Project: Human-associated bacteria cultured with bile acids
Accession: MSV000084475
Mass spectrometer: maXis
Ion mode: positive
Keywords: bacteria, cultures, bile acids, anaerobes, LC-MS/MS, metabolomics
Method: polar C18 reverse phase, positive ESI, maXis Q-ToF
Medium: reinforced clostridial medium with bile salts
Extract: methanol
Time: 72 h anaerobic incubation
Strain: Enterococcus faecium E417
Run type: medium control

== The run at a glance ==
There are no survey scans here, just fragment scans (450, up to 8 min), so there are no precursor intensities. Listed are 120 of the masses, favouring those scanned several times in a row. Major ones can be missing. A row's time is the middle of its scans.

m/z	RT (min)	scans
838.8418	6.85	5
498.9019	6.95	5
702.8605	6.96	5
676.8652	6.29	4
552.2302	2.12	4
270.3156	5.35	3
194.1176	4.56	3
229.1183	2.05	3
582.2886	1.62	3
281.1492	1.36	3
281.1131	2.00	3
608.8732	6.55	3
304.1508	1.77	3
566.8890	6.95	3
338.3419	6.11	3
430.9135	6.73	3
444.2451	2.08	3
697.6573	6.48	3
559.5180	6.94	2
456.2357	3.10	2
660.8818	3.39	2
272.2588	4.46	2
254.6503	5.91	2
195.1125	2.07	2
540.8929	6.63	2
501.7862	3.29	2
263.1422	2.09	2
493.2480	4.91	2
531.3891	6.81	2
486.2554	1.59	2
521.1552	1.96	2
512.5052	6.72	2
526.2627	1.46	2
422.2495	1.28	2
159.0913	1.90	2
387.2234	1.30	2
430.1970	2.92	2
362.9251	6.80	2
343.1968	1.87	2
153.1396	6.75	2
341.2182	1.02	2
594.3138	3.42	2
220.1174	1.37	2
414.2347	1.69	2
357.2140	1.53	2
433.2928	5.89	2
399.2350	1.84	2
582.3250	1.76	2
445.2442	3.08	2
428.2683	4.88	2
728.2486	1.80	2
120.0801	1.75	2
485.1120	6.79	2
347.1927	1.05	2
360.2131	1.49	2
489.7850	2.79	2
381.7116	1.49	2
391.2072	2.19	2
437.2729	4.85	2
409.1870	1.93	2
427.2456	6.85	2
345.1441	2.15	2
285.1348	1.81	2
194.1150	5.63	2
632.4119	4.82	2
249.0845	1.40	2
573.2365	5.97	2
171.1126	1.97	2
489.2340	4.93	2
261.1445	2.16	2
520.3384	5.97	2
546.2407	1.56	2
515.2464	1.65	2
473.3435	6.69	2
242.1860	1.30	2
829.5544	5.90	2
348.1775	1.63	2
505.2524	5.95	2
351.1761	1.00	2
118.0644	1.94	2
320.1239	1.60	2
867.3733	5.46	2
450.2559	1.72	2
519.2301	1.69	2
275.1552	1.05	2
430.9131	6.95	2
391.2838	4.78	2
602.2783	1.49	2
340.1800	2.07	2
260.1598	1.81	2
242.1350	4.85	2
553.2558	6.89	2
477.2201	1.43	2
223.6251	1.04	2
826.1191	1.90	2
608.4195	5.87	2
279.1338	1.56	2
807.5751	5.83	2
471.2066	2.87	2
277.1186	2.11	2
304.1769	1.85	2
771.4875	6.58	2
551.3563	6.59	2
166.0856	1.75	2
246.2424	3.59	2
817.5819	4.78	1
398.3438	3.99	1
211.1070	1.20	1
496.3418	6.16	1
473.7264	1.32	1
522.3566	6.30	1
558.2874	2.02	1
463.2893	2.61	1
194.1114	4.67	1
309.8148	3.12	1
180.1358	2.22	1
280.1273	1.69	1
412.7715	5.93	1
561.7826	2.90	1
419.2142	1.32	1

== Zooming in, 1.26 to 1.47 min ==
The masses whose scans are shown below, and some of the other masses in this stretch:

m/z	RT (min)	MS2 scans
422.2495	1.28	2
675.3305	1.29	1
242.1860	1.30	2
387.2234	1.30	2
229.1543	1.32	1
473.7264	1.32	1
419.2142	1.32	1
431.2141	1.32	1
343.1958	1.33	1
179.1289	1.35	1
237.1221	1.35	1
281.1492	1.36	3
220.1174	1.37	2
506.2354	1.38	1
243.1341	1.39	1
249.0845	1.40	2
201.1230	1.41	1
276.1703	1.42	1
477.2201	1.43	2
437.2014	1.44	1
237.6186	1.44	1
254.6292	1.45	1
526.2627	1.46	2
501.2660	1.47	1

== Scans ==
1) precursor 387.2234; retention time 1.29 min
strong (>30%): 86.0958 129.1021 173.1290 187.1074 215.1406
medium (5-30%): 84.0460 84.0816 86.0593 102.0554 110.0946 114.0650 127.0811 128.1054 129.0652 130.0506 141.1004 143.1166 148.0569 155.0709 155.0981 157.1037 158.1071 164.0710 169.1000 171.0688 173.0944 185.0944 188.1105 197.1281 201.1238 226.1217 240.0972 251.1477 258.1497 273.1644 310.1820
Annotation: Best ion formula, uncertain: C17H31N4O6+.
Peak assignments:
  258.1497 C16H20NO2+
  240.0972 C10H14N3O4+
  226.1217 C15H16NO+
  201.1238 C9H17N2O3+
  197.1281 C10H17N2O2+
  187.1074 C8H15N2O3+
  173.1290 C8H17N2O2+
  173.0944 C10H11N3+•
  164.0710 C9H10NO2+
  155.0709 C8H11O3+
  130.0506 C5H8NO3+
  129.1021 C6H13N2O+
  129.0652 C5H9N2O2+
  102.0554 C4H8NO2+
  86.0958 C5H12N+
  86.0593 C4H8NO+
  84.0816 C5H10N+

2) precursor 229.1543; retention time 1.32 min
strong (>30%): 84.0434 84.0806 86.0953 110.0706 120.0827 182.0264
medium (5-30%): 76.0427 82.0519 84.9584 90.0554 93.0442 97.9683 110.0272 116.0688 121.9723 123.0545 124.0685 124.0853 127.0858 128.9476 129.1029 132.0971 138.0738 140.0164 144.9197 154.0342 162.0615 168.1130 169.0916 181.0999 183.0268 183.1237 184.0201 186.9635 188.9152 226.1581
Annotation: Best ion formula, uncertain: C11H21N2O3+. A better scan would help confirm this. Much of the strong signal is not assigned to this ion.

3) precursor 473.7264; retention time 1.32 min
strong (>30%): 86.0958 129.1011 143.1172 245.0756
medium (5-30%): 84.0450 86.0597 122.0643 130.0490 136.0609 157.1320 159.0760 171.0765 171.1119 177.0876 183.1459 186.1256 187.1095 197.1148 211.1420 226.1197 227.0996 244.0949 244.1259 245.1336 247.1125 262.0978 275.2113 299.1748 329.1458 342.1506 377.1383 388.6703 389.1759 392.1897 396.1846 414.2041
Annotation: By mass alone: 159.0760 C6H11N2O3+, 130.0490 C5H8NO3+, 86.0958 C5H12N+, 86.0597 C4H8NO+, 84.0450 C4H6NO+.

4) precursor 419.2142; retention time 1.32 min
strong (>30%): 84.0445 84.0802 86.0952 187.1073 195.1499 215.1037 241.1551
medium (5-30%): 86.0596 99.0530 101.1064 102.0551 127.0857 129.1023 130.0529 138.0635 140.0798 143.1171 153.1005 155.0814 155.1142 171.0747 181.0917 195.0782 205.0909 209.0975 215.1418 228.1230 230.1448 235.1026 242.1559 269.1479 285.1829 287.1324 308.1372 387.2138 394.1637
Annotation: By mass alone: 102.0551 C4H8NO2+, 101.1064 C5H13N2+, 86.0596 C4H8NO+, 84.0802 C5H10N+, 84.0445 C4H6NO+.

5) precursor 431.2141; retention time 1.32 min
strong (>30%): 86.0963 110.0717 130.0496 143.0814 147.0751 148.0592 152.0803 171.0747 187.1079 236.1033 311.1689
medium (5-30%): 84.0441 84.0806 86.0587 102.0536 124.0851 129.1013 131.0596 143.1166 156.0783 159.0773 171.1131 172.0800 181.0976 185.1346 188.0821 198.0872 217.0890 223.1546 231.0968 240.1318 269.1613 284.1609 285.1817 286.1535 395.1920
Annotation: Precursor loses 2 H2O to 395.1920, C6H10O5 to 269.1613. By mass alone: 143.0814 C6H11N2O2+, 131.0596 C8H7N2+, 130.0496 C5H8NO3+, 86.0963 C5H12N+, 84.0806 C5H10N+, 84.0441 C4H6NO+.

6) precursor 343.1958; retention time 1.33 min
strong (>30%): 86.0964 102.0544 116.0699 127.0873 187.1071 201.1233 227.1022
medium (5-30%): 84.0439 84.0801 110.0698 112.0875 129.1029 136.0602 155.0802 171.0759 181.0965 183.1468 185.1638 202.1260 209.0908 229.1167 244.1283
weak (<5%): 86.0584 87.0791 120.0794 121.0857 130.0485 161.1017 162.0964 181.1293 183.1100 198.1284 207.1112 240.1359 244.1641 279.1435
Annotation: Ion C15H27N4O5+, likely [M+H]+ of C15H26N4O5; structure open.
Peak assignments:
  279.1435 C13H19N4O3+
  244.1641 C11H22N3O3+ (loss of C4H5NO2)
  244.1283 C10H18N3O4+ (loss of C5H9NO)
  227.1022 C10H15N2O4+
  209.0908 C10H13N2O3+
  201.1233 C9H17N2O3+
  198.1284 C14H16N+
  187.1071 C8H15N2O3+
  185.1638 C10H21N2O+
  181.1293 C5H17N4O3+
  181.0965 C9H13N2O2+
  171.0759 C7H11N2O3+
  136.0602 C4H10NO4+
  129.1029 C6H13N2O+
  127.0873 C6H11N2O+
  116.0699 C5H10NO2+
  112.0875 C5H10N3+
  102.0544 C4H8NO2+
  86.0964 C5H12N+
  84.0801 C5H10N+
  84.0439 C4H6NO+

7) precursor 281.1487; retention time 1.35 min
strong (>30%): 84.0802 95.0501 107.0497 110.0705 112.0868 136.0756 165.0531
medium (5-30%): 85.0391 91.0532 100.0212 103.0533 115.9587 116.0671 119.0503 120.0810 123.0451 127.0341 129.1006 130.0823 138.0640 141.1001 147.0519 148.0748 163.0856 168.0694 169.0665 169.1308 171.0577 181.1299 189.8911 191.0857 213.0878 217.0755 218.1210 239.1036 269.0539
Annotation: Composition C14H21N2O4+; not identified further. A better scan would help confirm this.

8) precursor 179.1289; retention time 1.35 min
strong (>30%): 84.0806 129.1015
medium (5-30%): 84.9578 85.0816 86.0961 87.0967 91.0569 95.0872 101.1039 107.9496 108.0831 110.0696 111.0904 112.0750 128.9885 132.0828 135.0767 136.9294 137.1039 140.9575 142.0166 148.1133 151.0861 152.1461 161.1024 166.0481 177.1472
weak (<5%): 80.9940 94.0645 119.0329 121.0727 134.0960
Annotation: By mass alone: 86.0961 C5H12N+, 84.0806 C5H10N+.

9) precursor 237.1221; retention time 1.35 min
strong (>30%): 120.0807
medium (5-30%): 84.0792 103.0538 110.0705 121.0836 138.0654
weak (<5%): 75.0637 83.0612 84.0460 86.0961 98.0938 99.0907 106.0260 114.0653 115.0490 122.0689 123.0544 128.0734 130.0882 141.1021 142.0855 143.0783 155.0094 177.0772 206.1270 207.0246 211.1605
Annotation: Best ion formula, uncertain: C12H17N2O3+. Class: Carboxylic acids and derivatives.
Peak assignments:
  120.0807 C8H10N+
  103.0538 C8H7+
  83.0612 C4H7N2+

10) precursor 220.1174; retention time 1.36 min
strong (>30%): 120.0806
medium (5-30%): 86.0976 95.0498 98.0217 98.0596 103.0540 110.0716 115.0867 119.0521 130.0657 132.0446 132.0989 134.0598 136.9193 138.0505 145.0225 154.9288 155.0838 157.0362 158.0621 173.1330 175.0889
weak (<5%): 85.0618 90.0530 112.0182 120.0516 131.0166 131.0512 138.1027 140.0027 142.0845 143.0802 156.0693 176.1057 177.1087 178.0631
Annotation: Best ion formula, uncertain: C9H18NO5+. A better scan would help confirm this.
Peak assignments:
  134.0598 C8H8NO+
  132.0446 C8H6NO+
  130.0657 C9H8N+
  120.0806 C8H10N+
  103.0540 C8H7+
  98.0596 C5H8NO+
  95.0498 C6H7O+

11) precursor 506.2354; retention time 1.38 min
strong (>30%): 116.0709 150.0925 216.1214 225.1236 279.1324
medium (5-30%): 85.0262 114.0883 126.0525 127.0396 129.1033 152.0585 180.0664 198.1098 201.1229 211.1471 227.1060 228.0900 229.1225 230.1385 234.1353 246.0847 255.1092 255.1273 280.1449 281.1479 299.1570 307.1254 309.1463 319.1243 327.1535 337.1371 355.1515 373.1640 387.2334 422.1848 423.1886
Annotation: Best ion formula, uncertain: C21H36N3O11+. A better scan would help confirm this.
Peak assignments:
  373.1640 C19H23N3O5+•
  355.1515 C16H23N2O7+
  327.1535 C15H23N2O6+
  319.1243 C10H23O11+
  281.1479 C14H21N2O4+
  280.1449 C19H20O2+•
  279.1324 C14H19N2O4+
  255.1092 C12H17NO5+•
  246.0847 C9H14N2O6+•
  234.1353 C13H18N2O2+•
  230.1385 C11H20NO4+
  229.1225 C15H17O2+
  227.1060 C15H15O2+
  225.1236 C11H17N2O3+
  211.1471 C16H19+
  201.1229 C9H17N2O3+
  180.0664 C9H10NO3+
  152.0585 C7H8N2O2+•
  127.0396 C6H7O3+
  116.0709 C5H10NO2+

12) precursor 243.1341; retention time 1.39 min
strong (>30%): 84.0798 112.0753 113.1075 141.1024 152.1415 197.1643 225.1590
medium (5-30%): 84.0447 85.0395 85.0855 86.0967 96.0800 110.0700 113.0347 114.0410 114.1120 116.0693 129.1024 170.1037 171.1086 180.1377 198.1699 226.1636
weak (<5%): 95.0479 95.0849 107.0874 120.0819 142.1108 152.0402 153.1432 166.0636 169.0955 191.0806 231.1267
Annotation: Ion C11H19N2O4+, likely [M+H]+ of C11H18N2O4; structure open. Class: Carboxylic acids and derivatives.
Peak assignments:
  141.1024 C7H13N2O+
  129.1024 C6H13N2O+
  113.1075 C6H13N2+
  113.0347 C4H5N2O2+
  112.0753 C6H10NO+
  96.0800 C6H10N+
  86.0967 C5H12N+
  85.0395 C3H5N2O+
  84.0798 C5H10N+
  84.0447 C4H6NO+

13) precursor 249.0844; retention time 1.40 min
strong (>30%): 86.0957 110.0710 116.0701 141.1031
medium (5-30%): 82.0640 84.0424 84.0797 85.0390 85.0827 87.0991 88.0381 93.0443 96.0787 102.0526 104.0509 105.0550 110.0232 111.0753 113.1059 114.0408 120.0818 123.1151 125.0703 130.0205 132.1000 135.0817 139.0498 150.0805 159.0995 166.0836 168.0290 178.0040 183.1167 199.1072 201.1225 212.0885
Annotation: Ion C10H14N2NaO4+, likely [M+Na]+ of C10H14N2O4; structure open. A better scan would help confirm this.
Candidates for C10H14N2O4 [M+Na]+, with the chance of each:
  0.28 Carbidopa, CC(Cc1ccc(O)c(O)c1)(NN)C(=O)O
  0.08 Porphobilinogen, NCc1[nH]cc(CCC(=O)O)c1CC(=O)O
  0.64 something else
Peak assignments:
  168.0290 C7H6NO4+ (loss of C3H8NNa)
  166.0836 C7H13NNaO2+ (loss of C3HNO2)
  141.1031 C7H13N2O+
  139.0498 C6H7N2O2+
  125.0703 C6H9N2O+
  116.0701 C5H10NO2+
  110.0232 C5H4NO2+
  96.0787 C4H11NNa+
  93.0443 C5H5N2+
  86.0957 C5H12N+
  85.0390 C3H5N2O+
  84.0424 C2H7NNaO+

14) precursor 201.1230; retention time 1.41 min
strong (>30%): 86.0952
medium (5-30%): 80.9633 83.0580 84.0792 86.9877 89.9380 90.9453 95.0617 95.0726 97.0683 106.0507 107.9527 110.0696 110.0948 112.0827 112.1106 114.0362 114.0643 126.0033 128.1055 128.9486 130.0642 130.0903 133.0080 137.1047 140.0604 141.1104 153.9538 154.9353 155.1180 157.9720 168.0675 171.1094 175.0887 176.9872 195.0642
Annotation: Best ion formula, uncertain: C9H17N2O3+. A better scan would help confirm this.

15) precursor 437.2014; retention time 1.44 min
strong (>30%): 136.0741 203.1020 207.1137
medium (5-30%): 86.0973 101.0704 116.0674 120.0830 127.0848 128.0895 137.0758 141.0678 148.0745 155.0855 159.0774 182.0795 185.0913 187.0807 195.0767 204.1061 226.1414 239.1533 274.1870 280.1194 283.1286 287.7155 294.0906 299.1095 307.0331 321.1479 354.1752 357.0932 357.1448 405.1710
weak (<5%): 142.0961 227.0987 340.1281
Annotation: Best ion formula, uncertain: C20H29N4O7+. A better scan would help confirm this.
Peak assignments:
  357.1448 C19H21N2O5+
  340.1281 C18H18N3O4+
  283.1286 C13H19N2O5+
  280.1194 C14H18NO5+
  239.1533 C16H19N2+
  227.0987 C5H15N4O6+
  207.1137 C11H15N2O2+
  203.1020 C8H15N2O4+
  195.0767 C9H11N2O3+
  185.0913 C8H13N2O3+
  155.0855 C12H11+
  136.0741 C6H8N4+•
  101.0704 C4H9N2O+
  86.0973 C5H12N+

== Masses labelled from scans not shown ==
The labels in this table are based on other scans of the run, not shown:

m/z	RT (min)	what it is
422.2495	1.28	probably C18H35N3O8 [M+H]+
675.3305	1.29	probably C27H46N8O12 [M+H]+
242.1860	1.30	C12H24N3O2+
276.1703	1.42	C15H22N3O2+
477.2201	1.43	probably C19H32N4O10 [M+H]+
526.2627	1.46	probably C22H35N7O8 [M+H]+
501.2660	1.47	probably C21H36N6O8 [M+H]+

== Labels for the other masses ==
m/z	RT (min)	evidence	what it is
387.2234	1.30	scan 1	tentatively C17H31N4O6+
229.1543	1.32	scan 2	tentatively C11H21N2O3+ (the spectrum may be mixed)
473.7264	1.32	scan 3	unknown
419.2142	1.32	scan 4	unknown
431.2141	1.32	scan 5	unknown
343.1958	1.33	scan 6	probably C15H26N4O5 [M+H]+
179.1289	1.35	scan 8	unknown
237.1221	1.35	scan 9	tentatively C12H17N2O3+
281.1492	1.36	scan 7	probably C14H21N2O4+
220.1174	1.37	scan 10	tentatively C9H18NO5+
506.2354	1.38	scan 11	tentatively C21H36N3O11+
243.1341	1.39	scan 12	probably C11H18N2O4 [M+H]+
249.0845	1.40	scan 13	probably C10H14N2O4 [M+Na]+
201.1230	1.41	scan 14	tentatively C9H17N2O3+
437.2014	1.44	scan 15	tentatively C20H29N4O7+
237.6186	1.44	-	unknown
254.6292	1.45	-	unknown